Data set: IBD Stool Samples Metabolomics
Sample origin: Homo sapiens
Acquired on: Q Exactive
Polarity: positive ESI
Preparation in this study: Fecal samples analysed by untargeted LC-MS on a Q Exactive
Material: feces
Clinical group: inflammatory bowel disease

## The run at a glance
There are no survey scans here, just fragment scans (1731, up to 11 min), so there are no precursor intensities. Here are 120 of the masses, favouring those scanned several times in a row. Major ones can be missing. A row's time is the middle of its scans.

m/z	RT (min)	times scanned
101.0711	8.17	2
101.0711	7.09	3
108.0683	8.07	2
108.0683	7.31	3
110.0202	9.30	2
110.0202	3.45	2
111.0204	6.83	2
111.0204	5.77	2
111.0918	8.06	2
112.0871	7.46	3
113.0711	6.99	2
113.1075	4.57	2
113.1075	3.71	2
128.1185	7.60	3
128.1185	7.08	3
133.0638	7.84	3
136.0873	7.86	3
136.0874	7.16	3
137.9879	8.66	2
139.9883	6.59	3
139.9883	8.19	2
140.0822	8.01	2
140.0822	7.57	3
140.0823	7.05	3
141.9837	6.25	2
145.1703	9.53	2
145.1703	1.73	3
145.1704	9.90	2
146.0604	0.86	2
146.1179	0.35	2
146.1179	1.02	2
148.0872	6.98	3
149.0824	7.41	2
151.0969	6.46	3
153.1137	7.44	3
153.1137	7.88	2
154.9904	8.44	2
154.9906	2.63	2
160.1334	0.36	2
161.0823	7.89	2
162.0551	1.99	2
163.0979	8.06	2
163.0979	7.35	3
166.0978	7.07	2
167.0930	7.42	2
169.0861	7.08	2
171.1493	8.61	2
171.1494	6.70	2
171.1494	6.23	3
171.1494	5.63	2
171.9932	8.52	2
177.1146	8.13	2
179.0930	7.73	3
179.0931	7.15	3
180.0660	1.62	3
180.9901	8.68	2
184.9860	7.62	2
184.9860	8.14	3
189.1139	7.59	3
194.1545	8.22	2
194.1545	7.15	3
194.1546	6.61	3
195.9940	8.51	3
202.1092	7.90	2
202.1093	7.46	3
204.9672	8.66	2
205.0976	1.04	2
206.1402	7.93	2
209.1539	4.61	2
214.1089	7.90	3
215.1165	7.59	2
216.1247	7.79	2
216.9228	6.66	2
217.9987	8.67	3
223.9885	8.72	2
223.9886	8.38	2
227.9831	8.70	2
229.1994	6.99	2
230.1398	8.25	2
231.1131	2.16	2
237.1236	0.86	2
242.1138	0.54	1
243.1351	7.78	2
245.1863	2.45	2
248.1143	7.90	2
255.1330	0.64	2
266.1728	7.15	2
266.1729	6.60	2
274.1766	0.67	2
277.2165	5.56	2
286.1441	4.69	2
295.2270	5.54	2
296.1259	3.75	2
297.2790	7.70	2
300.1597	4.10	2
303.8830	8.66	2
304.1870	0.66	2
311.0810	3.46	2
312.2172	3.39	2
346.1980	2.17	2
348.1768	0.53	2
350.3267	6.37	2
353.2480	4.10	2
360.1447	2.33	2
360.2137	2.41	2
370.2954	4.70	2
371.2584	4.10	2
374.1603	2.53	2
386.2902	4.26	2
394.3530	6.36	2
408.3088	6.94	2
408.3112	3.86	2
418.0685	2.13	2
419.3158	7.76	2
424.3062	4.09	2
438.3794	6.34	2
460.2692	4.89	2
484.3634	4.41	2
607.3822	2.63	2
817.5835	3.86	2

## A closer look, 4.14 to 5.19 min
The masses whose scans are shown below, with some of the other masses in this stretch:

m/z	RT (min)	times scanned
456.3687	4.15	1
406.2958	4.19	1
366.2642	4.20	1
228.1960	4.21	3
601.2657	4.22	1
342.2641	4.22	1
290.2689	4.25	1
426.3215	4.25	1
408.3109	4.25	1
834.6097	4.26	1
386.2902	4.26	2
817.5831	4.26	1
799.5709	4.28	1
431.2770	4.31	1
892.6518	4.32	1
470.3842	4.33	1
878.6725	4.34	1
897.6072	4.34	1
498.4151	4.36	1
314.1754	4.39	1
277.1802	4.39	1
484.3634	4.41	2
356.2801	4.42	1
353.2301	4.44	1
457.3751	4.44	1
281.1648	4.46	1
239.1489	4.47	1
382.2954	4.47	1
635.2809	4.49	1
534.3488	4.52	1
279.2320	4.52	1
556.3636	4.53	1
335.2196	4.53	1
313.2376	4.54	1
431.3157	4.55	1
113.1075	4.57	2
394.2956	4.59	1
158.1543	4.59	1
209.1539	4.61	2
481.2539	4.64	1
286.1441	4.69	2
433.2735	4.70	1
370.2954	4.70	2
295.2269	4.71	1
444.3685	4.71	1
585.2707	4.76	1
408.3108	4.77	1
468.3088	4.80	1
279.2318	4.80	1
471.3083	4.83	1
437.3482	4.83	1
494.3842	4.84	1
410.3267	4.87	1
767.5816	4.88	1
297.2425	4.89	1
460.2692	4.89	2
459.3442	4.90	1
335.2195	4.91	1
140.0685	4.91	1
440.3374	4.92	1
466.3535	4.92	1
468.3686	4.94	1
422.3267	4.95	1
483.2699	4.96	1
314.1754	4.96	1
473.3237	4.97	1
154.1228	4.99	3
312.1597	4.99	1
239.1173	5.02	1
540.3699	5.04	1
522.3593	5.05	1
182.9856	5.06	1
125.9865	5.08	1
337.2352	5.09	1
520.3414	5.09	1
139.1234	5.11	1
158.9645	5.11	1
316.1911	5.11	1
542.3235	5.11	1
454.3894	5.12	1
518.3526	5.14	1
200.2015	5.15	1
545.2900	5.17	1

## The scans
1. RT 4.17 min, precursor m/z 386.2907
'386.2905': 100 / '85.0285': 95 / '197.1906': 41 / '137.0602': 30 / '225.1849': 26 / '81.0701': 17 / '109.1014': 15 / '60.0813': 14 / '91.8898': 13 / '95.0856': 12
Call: Level 3: CAR 14:1;O | C21H39NO5 | [M+H]+.
Annotated peaks: 60.0813: C3H10N+ | 81.0701: C6H9+ | 85.0285: C4H5O2+ | 95.0856: C7H11+ | 109.1014: C8H13+ | 137.0602: C8H9O2+ | 197.1906: C13H25O+ | 225.1849: C14H25O2+ | 386.2905: precursor

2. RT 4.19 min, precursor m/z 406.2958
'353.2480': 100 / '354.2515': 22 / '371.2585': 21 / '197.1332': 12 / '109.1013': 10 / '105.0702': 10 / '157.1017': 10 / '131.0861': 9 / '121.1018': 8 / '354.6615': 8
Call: Composition C24H40NO4+; not identified further. (p = 0.95).
Annotated peaks: 105.0702: C8H9+ | 109.1013: C8H13+ | 121.1018: C9H13+ | 131.0861: C10H11+ | 157.1017: C12H13+ | 197.1332: C15H17+ | 353.2480: C24H33O2+ (loss of 2 H2O + NH3) | 371.2585: C24H35O3+ (loss of H2O + NH3)

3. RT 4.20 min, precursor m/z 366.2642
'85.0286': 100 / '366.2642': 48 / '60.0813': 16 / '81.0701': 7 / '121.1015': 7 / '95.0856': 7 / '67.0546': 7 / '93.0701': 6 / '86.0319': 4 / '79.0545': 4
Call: Composition C21H36NO4+; not identified further. (p = 1.00). Class: Fatty Acyls.
Annotated peaks: 60.0813: C3H10N+ | 67.0546: C5H7+ | 81.0701: C6H9+ | 85.0286: C4H5O2+ | 93.0701: C7H9+ | 95.0856: C7H11+ | 121.1015: C9H13+ | 366.2642: precursor

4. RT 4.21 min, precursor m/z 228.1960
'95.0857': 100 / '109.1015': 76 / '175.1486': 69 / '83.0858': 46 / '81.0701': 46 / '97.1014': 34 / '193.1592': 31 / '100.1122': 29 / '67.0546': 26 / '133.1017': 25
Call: Composition C13H26NO2+; not identified further. (p = 1.00). Class: Fatty Acyls.
Annotated peaks: 67.0546: C5H7+ | 81.0701: C6H9+ | 83.0858: C6H11+ | 95.0857: C7H11+ | 97.1014: C7H13+ | 100.1122: C6H14N+ | 109.1015: C8H13+ | 133.1017: C10H13+ | 175.1486: C13H19+ (loss of 2 H2O + NH3) | 193.1592: C13H21O+ (loss of H2O + NH3)

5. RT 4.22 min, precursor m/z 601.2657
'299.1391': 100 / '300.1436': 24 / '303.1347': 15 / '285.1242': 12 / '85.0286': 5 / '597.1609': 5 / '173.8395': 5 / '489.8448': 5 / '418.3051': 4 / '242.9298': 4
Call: Likely formula C33H36N4O7 ([M+H]+, ion C33H37N4O7+). (p = 0.91). Class: Tetrapyrroles and derivatives.
Annotated peaks: 85.0286: C4H5O2+ | 285.1242: C16H17N2O3+ | 299.1391: C17H19N2O3+ | 303.1347: C16H19N2O4+

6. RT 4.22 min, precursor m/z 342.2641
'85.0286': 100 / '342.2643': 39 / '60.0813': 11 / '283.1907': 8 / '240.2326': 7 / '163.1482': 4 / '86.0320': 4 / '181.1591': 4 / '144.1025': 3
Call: Level 3: CAR 12:1 | C19H35NO4 | [M+H]+. The chain is known only by its carbons and double bonds.
Annotated peaks: 60.0813: C3H10N+ | 85.0286: C4H5O2+ | 163.1482: C12H19+ | 240.2326: C15H30NO+ | 283.1907: C16H27O4+ (loss of C3H9N) | 342.2643: precursor

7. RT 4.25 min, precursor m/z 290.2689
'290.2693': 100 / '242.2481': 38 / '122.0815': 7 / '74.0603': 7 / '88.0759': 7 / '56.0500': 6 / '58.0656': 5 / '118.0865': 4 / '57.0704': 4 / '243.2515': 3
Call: Composition C16H36NO3+; not identified further. (p = 0.99). Class: Organonitrogen compounds.
Annotated peaks: 56.0500: C3H6N+ | 57.0704: C4H9+ | 58.0656: C3H8N+ | 74.0603: C3H8NO+ | 88.0759: C4H10NO+ | 118.0865: C5H12NO2+ | 122.0815: C4H12NO3+ | 242.2481: C15H32NO+ (loss of CH4O2) | 290.2693: precursor

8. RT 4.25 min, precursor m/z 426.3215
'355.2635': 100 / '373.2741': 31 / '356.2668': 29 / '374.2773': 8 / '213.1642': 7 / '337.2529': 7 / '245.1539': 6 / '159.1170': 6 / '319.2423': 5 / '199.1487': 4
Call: C24H40O5, seen as [M+NH4]+. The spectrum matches cholic acid, CC(CCC(=O)O)C1CCC2C3C(O)CC4CC(O)CCC4(C)C3CC(O)C12C (MSI level 2). Regioisomers cannot be ruled out by MS2. Compound class: Steroids and steroid derivatives.
Annotated peaks: 159.1170: C12H15+ | 199.1487: C15H19+ | 213.1642: C16H21+ | 337.2529: C24H33O+ | 355.2635: C24H35O2+ | 373.2741: C24H37O3+ (loss of 2 H2O + NH3)

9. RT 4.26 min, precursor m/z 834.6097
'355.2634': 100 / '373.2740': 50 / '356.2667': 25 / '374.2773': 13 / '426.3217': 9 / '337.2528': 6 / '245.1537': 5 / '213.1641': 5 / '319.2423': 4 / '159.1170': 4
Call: Composition C48H84NO10+; not identified further. (p = 0.95).
Annotated peaks: 213.1641: C16H21+ | 245.1537: C16H21O2+ | 319.2423: C24H31+ | 337.2528: C24H33O+ | 355.2634: C24H35O2+ | 373.2740: C24H37O3+ | 426.3217: C24H44NO5+

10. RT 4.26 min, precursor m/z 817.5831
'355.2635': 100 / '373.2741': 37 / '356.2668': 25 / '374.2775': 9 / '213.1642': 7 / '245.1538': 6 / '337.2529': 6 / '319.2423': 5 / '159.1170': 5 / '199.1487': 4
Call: Composition C48H81O10+; not identified further. (p = 1.00).
Annotated peaks: 159.1170: C12H15+ | 199.1487: C15H19+ | 213.1642: C16H21+ | 245.1538: C16H21O2+ | 319.2423: C24H31+ | 337.2529: C24H33O+ | 355.2635: C24H35O2+ | 373.2741: C24H37O3+

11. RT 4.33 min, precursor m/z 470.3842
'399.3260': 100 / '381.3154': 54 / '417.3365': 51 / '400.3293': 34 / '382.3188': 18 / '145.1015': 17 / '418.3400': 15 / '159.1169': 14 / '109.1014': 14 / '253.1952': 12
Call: Likely formula C27H48O5 ([M+NH4]+, ion C27H52NO5+). (p = 0.99). Class: Steroids and steroid derivatives.
Annotated peaks: 109.1014: C8H13+ | 145.1015: C11H13+ | 159.1169: C12H15+ | 253.1952: C19H25+ | 381.3154: C27H41O+ | 399.3260: C27H43O2+ | 417.3365: C27H45O3+ (loss of 2 H2O + NH3)
Ranked candidates for C27H48O5 [M+NH4]+: 5beta-Bufol, CC(CCCC(C)(O)CO)C1CCC2C3C(O)CC4CC(O)CCC4(C)C3CC(O)C12C (0.14) | 5b-Cholestane-3a,7a,12a,24,25-pentol, CC(CCC(O)C(C)(C)O)C1CCC2C3C(O)CC4CC(O)CCC4(C)C3CC(O)C12C (0.08) | 5b-Cholestane-3a,7a,12a,23R,25-pentol, CC(CC(O)CC(C)(C)O)C1CCC2C3C(O)CC4CC(O)CCC4(C)C3CC(O)C12C (0.05) | 5beta-cholestane-3alpha,7alpha,12alpha,24,26-pentol, CC(CO)C(O)CCC(C)C1CCC2C3C(O)CC4CC(O)CCC4(C)C3CC(O)C12C (0.04) | something else (0.69)

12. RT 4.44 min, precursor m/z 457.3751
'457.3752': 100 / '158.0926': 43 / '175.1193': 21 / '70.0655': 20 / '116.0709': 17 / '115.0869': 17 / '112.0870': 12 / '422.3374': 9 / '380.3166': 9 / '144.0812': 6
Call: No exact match. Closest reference: 3-hydroxytetradecanoyl arginine, CCCCCCCCCCCC(O)CC(=O)NC(CCCNC(=N)N)C(=O)O ([M+H]+ 401.3122), shifted by +56.0626 (+C4H8). 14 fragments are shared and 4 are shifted. That gives C24H48N4O4 ([M+H]+). Suggests C4H8 more (longer chain). The formula is firmer than the structure.
Annotated peaks: 70.0655: C4H8N+ | 112.0870: C5H10N3+ | 115.0869: C5H11N2O+ | 116.0709: C5H10NO2+ | 158.0926: C6H12N3O2+ | 175.1193: C6H15N4O2+ | 380.3166: C23H42NO3+ (loss of CH7N3O) | 422.3374: C24H44N3O3+ (loss of H2O + NH3) | 457.3752: precursor

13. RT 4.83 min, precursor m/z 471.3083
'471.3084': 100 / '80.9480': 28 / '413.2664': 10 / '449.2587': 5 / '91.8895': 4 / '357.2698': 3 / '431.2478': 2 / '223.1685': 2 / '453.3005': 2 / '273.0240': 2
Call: Best ion formula, uncertain: C27H44NaO5+. A better scan would help confirm this.

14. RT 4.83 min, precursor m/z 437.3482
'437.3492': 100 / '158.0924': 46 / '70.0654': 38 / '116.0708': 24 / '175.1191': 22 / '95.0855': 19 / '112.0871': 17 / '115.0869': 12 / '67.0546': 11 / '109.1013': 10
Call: Likely formula C24H44N4O3 ([M+H]+, ion C24H45N4O3+). (p = 0.94). Class: Carboxylic acids and derivatives.
Annotated peaks: 67.0546: C5H7+ | 70.0654: C4H8N+ | 95.0855: C7H11+ | 109.1013: C8H13+ | 112.0871: C5H10N3+ | 115.0869: C5H11N2O+ | 116.0708: C5H10NO2+ | 158.0924: C6H12N3O2+ | 175.1191: C6H15N4O2+ | 437.3492: precursor

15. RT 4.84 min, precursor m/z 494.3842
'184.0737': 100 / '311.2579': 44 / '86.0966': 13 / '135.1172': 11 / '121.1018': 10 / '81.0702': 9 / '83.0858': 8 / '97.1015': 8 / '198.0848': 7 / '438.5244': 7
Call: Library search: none. No formula scored well. Small ions: 135.1172 C10H15+, 121.1018 C9H13+, 97.1015 C7H13+, 86.0966 C5H12N+, 83.0858 C6H11+, 81.0702 C6H9+.

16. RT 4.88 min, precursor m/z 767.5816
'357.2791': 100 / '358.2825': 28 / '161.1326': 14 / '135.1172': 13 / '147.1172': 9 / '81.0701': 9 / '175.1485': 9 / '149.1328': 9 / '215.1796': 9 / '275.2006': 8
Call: Best ion formula, uncertain: C48H79O7+. (p = 0.75).
Annotated peaks: 81.0701: C6H9+ | 135.1172: C10H15+ | 147.1172: C11H15+ | 149.1328: C11H17+ | 161.1326: C12H17+ | 175.1485: C13H19+ | 215.1796: C16H23+ | 275.2006: C18H27O2+ | 357.2791: C24H37O2+

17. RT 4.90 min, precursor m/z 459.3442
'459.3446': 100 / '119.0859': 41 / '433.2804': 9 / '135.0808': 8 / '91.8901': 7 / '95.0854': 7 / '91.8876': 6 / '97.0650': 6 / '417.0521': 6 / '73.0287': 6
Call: Composition C27H48NaO4+; not identified further. This ion alone may not settle the call.

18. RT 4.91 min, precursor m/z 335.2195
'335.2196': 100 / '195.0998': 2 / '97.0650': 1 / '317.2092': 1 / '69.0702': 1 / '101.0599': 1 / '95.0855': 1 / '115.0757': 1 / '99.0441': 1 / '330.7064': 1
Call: Best ion formula, uncertain: C18H32NaO4+. (p = 0.76).
Annotated peaks: 69.0702: C5H9+ | 95.0855: C7H11+ | 97.0650: C6H9O+ | 99.0441: C5H7O2+ | 101.0599: C5H9O2+ | 115.0757: C6H11O2+ | 195.0998: C9H16NaO3+ | 317.2092: C18H30NaO3+ (loss of H2O) | 335.2196: precursor

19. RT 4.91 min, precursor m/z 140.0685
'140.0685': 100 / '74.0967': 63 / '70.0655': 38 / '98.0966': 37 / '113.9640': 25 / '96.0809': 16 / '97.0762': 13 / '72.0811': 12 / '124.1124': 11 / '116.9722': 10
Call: Best ion formula, uncertain: C5H11NNaO2+. The call may need more than this one scan.

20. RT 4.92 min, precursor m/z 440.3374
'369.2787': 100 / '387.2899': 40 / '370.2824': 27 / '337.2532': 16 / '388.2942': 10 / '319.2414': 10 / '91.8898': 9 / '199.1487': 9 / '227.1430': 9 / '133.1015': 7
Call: Likely formula C25H42O5 ([M+NH4]+, ion C25H46NO5+). (p = 0.93). Class: Steroids and steroid derivatives.
Annotated peaks: 133.1015: C10H13+ | 199.1487: C15H19+ | 227.1430: C16H19O+ | 337.2532: C24H33O+ | 369.2787: C25H37O2+ | 387.2899: C25H39O3+ (loss of 2 H2O + NH3)
Ranked candidates for C25H42O5 [M+NH4]+: Homocholic acid, CC(CCCC(=O)O)C1CCC2C3C(O)CC4CC(O)CCC4(C)C3CC(O)C12C (0.07) | 7-Methyl-cholic acid, CC(CCC(=O)O)C1CCC2C3C(CC(O)C12C)C1(C)CCC(O)CC1CC3(C)O (0.06) | Cholic Acid, Methyl Ester, COC(=O)CCC(C)C1CCC2C3C(O)CC4CC(O)CCC4(C)C3CC(O)C12C (0.06) | COC(=O)CCC(C)C1CC(O)C2C3C(O)CC4CC(O)CCC4(C)C3CCC12C (0.04) | something else (0.77)

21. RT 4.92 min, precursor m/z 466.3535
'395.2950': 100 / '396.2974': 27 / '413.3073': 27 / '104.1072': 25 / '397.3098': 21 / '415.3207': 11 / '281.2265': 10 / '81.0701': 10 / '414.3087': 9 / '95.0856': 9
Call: Best ion formula, uncertain: C27H48NO5+. (p = 0.76).
Annotated peaks: 81.0701: C6H9+ | 95.0856: C7H11+ | 395.2950: C27H39O2+

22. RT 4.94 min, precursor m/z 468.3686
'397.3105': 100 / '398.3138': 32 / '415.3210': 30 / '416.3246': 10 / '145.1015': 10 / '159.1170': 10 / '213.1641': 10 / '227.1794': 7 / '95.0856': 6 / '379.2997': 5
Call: [M+NH4]+, C27H46O5, C12CC(O)CCC1(C)C1CC(O)C3(C)C(C(C)CCCC(C)C(=O)O)CCC3C1C(O)C2, trihydroxycholestanoic acid [level 2] No standard was run, so an isomer is possible. Belongs to Lipids and lipid-like molecules > Steroids and steroid derivatives.
Annotated peaks: 95.0856: C7H11+ | 145.1015: C11H13+ | 159.1170: C12H15+ | 213.1641: C16H21+ | 227.1794: C17H23+ | 379.2997: C27H39O+ | 397.3105: C27H41O2+ | 415.3210: C27H43O3+ (loss of 2 H2O + NH3)

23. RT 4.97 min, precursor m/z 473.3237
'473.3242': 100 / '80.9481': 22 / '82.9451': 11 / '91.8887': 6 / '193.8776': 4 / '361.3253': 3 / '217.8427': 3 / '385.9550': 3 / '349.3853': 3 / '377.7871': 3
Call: Appears at about the same time as scan 22, and together they fit one molecule, C27H46O5, as [M+NH4]+ there and [M+Na]+ here. That would make the ion C27H46NaO5+.

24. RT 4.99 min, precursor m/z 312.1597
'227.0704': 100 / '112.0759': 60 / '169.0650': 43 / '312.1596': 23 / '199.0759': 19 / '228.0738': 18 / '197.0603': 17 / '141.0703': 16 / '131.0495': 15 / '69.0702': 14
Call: Likely Piperettine, O=C(C=CC=CC=Cc1ccc2c(c1)OCO2)N1CCCCC1 (C19H21NO3, [M+H]+). (p = 0.72). Class: Benzodioxoles.
Annotated peaks: 69.0702: C5H9+ | 112.0759: C6H10NO+ (piece *C(=O)N1CCCCC1) | 131.0495: C9H7O+ | 141.0703: C11H9+ | 169.0650: C12H9O+ | 197.0603: C13H9O2+ | 199.0759: C13H11O2+ (piece *C=CC=CC=Cc1ccc2c(c1)OCO2) | 227.0704: C14H11O3+ (piece *C(=O)C=CC=CC=Cc1ccc2c(c1)OCO2) | 312.1596: precursor
Ranked candidates for C19H21NO3 [M+H]+: Piperettine, O=C(C=CC=CC=Cc1ccc2c(c1)OCO2)N1CCCCC1 (0.72) | something else (0.28)

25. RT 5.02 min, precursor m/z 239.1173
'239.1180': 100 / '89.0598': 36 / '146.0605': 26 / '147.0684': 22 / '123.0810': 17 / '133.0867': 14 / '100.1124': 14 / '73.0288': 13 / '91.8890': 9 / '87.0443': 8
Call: Best ion formula, uncertain: C15H15N2O+. A better scan would help confirm this.

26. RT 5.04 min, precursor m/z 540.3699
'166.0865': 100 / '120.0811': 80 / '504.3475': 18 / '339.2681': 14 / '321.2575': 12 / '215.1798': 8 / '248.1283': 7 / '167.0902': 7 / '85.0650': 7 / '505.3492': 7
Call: Tentatively Phe-DCA, CC(CCC(=O)NC(Cc1ccccc1)C(=O)O)C1CCC2C3CCC4CC(O)CCC4(C)C3CC(O)C12C (C33H49NO5, [M+H]+). (p = 0.70). Class: Steroids and steroid derivatives.
Annotated peaks: 85.0650: C5H9O+ | 120.0811: C8H10N+ | 166.0865: C9H12NO2+ | 215.1798: C16H23+ | 248.1283: C14H18NO3+ | 321.2575: C24H33+ | 339.2681: C24H35O+ | 504.3475: C33H46NO3+ (loss of 2 H2O)
Ranked candidates for C33H49NO5 [M+H]+: Phe-DCA, CC(CCC(=O)NC(Cc1ccccc1)C(=O)O)C1CCC2C3CCC4CC(O)CCC4(C)C3CC(O)C12C (0.70) | Phenylalanine conjugated chenodeoxycholic acid, CC(CCC(=O)NC(Cc1ccccc1)C(=O)O)C1CCC2C3C(O)CC4CC(O)CCC4(C)C3CCC12C (0.04) | something else (0.26)

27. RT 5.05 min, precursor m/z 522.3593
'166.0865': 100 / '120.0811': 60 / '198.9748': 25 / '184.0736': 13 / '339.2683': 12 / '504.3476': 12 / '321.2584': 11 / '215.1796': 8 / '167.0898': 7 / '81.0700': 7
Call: Composition C33H48NO4+; not identified further. (p = 1.00). Class: Steroids and steroid derivatives.
Annotated peaks: 81.0700: C6H9+ | 120.0811: C8H10N+ | 166.0865: C9H12NO2+ | 215.1796: C16H23+ | 321.2584: C24H33+ | 339.2683: C24H35O+ | 504.3476: C33H46NO3+ (loss of H2O)

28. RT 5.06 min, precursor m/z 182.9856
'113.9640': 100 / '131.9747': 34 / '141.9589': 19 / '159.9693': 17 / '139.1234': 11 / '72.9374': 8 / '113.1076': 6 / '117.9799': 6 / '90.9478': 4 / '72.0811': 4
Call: Likely inorganic or metal-containing ion. (p = 0.80)

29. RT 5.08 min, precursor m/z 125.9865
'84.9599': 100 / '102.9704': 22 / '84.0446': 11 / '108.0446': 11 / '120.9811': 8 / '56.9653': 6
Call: Reads as calcium adduct ion (CaC3H4NO2+). (p = 0.65)

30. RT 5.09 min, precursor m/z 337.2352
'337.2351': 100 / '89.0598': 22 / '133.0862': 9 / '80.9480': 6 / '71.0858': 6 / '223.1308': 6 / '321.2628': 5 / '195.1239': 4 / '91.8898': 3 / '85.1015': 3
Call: Best ion formula, uncertain: C18H34NaO4+. A better scan would help confirm this. (p = 0.79).
Annotated peaks: 71.0858: C5H11+ | 85.1015: C6H13+ | 223.1308: C11H20NaO3+ | 337.2351: precursor

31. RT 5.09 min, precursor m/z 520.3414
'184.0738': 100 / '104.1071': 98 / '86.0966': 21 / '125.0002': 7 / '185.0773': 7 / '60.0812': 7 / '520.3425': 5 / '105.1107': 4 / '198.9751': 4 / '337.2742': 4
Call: [M+H]+ of LPC 18:2, C26H50NO7P (rule-based lipid annotation).
Annotated peaks: 60.0812: C3H10N+ | 86.0966: C5H12N+ | 104.1071: C5H14NO+ | 125.0002: C2H6O4P+ | 184.0738: C5H15NO4P+ | 520.3425: precursor

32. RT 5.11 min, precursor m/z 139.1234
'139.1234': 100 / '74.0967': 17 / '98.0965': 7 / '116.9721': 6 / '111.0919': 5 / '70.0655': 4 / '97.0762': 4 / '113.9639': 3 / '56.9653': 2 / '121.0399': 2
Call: Best ion formula, uncertain: C8H15N2+. The call may need more than this one scan. (p = 0.73).
Annotated peaks: 70.0655: C4H8N+ (loss of C4H7N) | 74.0967: C4H12N+ (loss of C4H3N) | 97.0762: C5H9N2+ (loss of C3H6) | 98.0965: C6H12N+ (loss of C2H3N) | 111.0919: C6H11N2+ (loss of C2H4) | 139.1234: precursor

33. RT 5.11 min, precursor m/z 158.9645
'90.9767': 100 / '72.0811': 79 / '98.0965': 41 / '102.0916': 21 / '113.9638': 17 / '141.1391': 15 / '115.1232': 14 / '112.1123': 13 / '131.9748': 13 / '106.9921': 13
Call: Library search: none. No formula scored well.

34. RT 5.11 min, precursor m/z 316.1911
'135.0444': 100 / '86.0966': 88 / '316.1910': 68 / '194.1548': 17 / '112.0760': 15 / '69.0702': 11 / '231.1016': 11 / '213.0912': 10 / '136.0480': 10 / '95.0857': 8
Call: Likely piperettine, O=C(CCCCC=Cc1ccc2c(c1)OCO2)N1CCCCC1 (C19H25NO3, [M+H]+). (p = 0.78). Class: Benzodioxoles.
Annotated peaks: 69.0702: C5H9+ | 86.0966: C5H12N+ (piece *N1CCCCC1) | 95.0857: C7H11+ | 112.0760: C6H10NO+ (piece *C(=O)N1CCCCC1) | 135.0444: C8H7O2+ | 194.1548: C12H20NO+ (piece *C=CCCCCC(=O)N1CCCCC1) | 213.0912: C14H13O2+ | 231.1016: C14H15O3+ (piece *C(=O)CCCCC=Cc1ccc2c(c1)OCO2) | 316.1910: precursor
Ranked candidates for C19H25NO3 [M+H]+: piperettine, O=C(CCCCC=Cc1ccc2c(c1)OCO2)N1CCCCC1 (0.78) | something else (0.22)

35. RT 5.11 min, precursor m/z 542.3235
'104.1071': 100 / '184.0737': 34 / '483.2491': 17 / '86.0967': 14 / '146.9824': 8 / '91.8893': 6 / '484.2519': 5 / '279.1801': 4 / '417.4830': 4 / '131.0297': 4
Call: Appears at about the same time as scan 31, and the two masses fit one molecule, C26H50NO7P, as [M+H]+ there and [M+Na]+ here. The ion is then C26H50NNaO7P+.
Annotated peaks: 86.0967: C5H12N+ | 104.1071: C5H14NO+ | 146.9824: C2H5NaO4P+ | 483.2491: C23H41NaO7P+ (loss of C3H9N)

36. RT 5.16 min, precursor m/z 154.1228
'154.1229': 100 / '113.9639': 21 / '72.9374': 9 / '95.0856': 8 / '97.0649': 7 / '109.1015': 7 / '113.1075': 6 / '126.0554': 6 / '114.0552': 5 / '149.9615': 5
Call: Best ion formula, uncertain: C9H16NO+.

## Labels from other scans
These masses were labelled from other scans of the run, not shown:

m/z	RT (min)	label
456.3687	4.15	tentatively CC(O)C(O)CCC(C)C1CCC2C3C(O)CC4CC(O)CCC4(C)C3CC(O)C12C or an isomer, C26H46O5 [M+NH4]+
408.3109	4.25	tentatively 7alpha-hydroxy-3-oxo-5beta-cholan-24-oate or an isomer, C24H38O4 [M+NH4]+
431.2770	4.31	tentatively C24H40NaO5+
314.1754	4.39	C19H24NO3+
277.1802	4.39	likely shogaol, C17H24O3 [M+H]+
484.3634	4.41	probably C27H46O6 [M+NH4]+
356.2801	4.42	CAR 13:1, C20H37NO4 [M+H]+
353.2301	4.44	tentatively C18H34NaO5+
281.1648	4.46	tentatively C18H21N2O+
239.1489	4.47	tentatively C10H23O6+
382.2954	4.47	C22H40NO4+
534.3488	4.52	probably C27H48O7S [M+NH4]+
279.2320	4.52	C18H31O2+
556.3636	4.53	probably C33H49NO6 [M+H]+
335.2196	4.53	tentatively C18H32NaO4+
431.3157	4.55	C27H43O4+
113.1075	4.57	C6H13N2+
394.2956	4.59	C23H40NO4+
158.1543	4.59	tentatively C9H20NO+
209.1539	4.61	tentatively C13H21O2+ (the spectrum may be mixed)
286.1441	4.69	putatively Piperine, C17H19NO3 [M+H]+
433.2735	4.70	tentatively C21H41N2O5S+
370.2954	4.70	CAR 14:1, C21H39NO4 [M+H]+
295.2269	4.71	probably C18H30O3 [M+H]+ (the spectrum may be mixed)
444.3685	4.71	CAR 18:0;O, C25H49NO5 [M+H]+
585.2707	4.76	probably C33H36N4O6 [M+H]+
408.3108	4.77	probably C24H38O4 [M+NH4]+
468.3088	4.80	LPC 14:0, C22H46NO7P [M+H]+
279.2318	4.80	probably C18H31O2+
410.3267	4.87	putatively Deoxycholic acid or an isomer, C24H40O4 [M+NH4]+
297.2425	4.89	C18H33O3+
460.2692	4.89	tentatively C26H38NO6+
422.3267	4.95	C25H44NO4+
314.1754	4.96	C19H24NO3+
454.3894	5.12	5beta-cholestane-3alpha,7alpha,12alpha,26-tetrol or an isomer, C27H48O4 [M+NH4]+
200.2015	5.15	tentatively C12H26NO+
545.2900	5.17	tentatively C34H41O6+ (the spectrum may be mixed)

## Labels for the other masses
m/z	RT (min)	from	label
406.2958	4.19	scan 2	C24H40NO4+
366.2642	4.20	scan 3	C21H36NO4+
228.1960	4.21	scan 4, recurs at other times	C13H26NO2+ (perhaps background, or a peak's tail)
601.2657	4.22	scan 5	probably C33H36N4O7 [M+H]+
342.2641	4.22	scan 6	CAR 12:1, C19H35NO4 [M+H]+
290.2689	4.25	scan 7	C16H36NO3+
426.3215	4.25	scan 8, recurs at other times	putatively cholic acid, C24H40O5 [M+NH4]+ (perhaps background, or a peak's tail)
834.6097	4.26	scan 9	C48H84NO10+
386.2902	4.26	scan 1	CAR 14:1;O, C21H39NO5 [M+H]+
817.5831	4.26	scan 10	C48H81O10+
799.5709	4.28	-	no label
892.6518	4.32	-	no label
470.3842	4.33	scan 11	probably C27H48O5 [M+NH4]+
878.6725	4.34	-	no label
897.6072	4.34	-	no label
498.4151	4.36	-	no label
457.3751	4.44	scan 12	probably C24H48N4O4 [M+H]+
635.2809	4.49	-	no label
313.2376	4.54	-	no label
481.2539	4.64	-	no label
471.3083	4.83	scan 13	tentatively C27H44NaO5+
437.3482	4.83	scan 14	probably C24H44N4O3 [M+H]+
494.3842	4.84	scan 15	no label
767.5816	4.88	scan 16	tentatively C48H79O7+
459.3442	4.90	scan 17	probably C27H48NaO4+
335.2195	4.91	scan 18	tentatively C18H32NaO4+
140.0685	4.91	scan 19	tentatively C5H11NNaO2+
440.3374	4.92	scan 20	probably C25H42O5 [M+NH4]+
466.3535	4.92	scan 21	tentatively C27H48NO5+
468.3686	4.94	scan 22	putatively trihydroxycholestanoic acid, C27H46O5 [M+NH4]+
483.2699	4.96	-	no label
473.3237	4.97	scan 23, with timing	probably [M+Na]+ of the molecule that gives 468.3686 (putatively trihydroxycholestanoic acid)
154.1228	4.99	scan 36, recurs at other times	tentatively C9H16NO+ (perhaps background, or a peak's tail)
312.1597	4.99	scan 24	likely Piperettine, C19H21NO3 [M+H]+
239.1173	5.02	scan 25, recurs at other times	tentatively C15H15N2O+ (perhaps background, or a peak's tail)
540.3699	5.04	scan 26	tentatively Phe-DCA, C33H49NO5 [M+H]+
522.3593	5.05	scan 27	C33H48NO4+
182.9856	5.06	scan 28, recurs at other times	probably an inorganic or metal-containing ion (perhaps background, or a peak's tail)
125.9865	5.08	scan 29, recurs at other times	probably a calcium adduct ion (perhaps background, or a peak's tail)
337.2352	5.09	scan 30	tentatively C18H34NaO4+
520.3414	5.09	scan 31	LPC 18:2, C26H50NO7P [M+H]+
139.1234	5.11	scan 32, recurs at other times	tentatively C8H15N2+ (perhaps background, or a peak's tail)
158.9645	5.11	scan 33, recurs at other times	no label (perhaps background, or a peak's tail)
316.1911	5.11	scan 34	likely piperettine, C19H25NO3 [M+H]+
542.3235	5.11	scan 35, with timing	probably [M+Na]+ of the molecule that gives 520.3414 (LPC 18:2)
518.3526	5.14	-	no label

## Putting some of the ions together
- At 4.94 min, 2 masses probably come from one molecule, putatively trihydroxycholestanoic acid (C27H46O5): 468.3686 [M+NH4]+ and 473.3237 [M+Na]+.
- At 5.09 min, 2 masses probably come from one molecule, LPC 18:2 (C26H50NO7P): 520.3414 [M+H]+ and 542.3235 [M+Na]+.